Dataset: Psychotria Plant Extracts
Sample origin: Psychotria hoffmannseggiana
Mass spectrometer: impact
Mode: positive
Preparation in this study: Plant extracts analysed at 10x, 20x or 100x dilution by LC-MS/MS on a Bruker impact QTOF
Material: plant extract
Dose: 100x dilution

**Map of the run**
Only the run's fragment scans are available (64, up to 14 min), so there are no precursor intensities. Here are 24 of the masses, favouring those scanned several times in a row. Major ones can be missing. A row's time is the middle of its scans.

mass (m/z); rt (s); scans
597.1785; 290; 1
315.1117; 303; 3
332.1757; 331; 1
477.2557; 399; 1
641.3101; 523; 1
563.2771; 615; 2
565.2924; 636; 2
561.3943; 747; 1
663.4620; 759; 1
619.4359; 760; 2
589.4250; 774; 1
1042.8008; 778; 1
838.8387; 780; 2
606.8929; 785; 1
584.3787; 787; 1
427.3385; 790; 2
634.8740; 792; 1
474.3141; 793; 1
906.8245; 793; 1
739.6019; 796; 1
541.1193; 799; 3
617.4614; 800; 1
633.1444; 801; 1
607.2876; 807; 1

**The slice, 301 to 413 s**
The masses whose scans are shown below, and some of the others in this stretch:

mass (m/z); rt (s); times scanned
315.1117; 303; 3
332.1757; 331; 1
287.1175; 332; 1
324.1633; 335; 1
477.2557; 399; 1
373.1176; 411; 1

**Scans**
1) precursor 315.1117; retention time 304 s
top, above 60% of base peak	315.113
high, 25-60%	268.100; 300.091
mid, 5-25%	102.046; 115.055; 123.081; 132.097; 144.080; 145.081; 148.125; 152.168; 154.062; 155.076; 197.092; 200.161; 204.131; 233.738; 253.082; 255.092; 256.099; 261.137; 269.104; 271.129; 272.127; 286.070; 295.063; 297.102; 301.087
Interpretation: Ion formula probably C20H15N2O2+.

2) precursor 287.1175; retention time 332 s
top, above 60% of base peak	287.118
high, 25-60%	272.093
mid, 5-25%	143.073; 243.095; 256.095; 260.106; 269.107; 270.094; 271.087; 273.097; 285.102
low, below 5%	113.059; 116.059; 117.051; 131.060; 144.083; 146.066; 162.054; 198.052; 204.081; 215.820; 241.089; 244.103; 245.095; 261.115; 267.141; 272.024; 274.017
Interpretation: Ion formula probably C19H15N2O+.

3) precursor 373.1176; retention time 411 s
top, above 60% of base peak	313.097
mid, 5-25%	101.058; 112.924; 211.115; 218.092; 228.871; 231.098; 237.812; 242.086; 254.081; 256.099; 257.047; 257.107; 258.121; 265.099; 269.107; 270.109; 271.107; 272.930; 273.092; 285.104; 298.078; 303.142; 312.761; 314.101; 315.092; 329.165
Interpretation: Ion formula probably C22H17N2O4+.
Peak formulas, by exact mass:
  m/z 254.081 C15H12NO3+
  m/z 257.107 C18H13N2+
  m/z 269.107 C19H13N2+
  m/z 273.092 C19H13O2+
  m/z 313.097 C20H13N2O2+ loss of C2H4O2
Candidates for C22H16N2O4 [M+H]+, with the chance of each:
  0.20 dimethyl 2,2'-biquinoline-4,4'-dicarboxylate, COC(=O)c1cc(-c2cc(C(=O)OC)c3ccccc3n2)nc2ccccc12
  0.80 not listed

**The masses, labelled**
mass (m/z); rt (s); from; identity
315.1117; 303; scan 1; tentatively C20H15N2O2+
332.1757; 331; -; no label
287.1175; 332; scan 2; tentatively C19H15N2O+
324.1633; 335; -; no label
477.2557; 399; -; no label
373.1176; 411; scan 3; tentatively C22H17N2O4+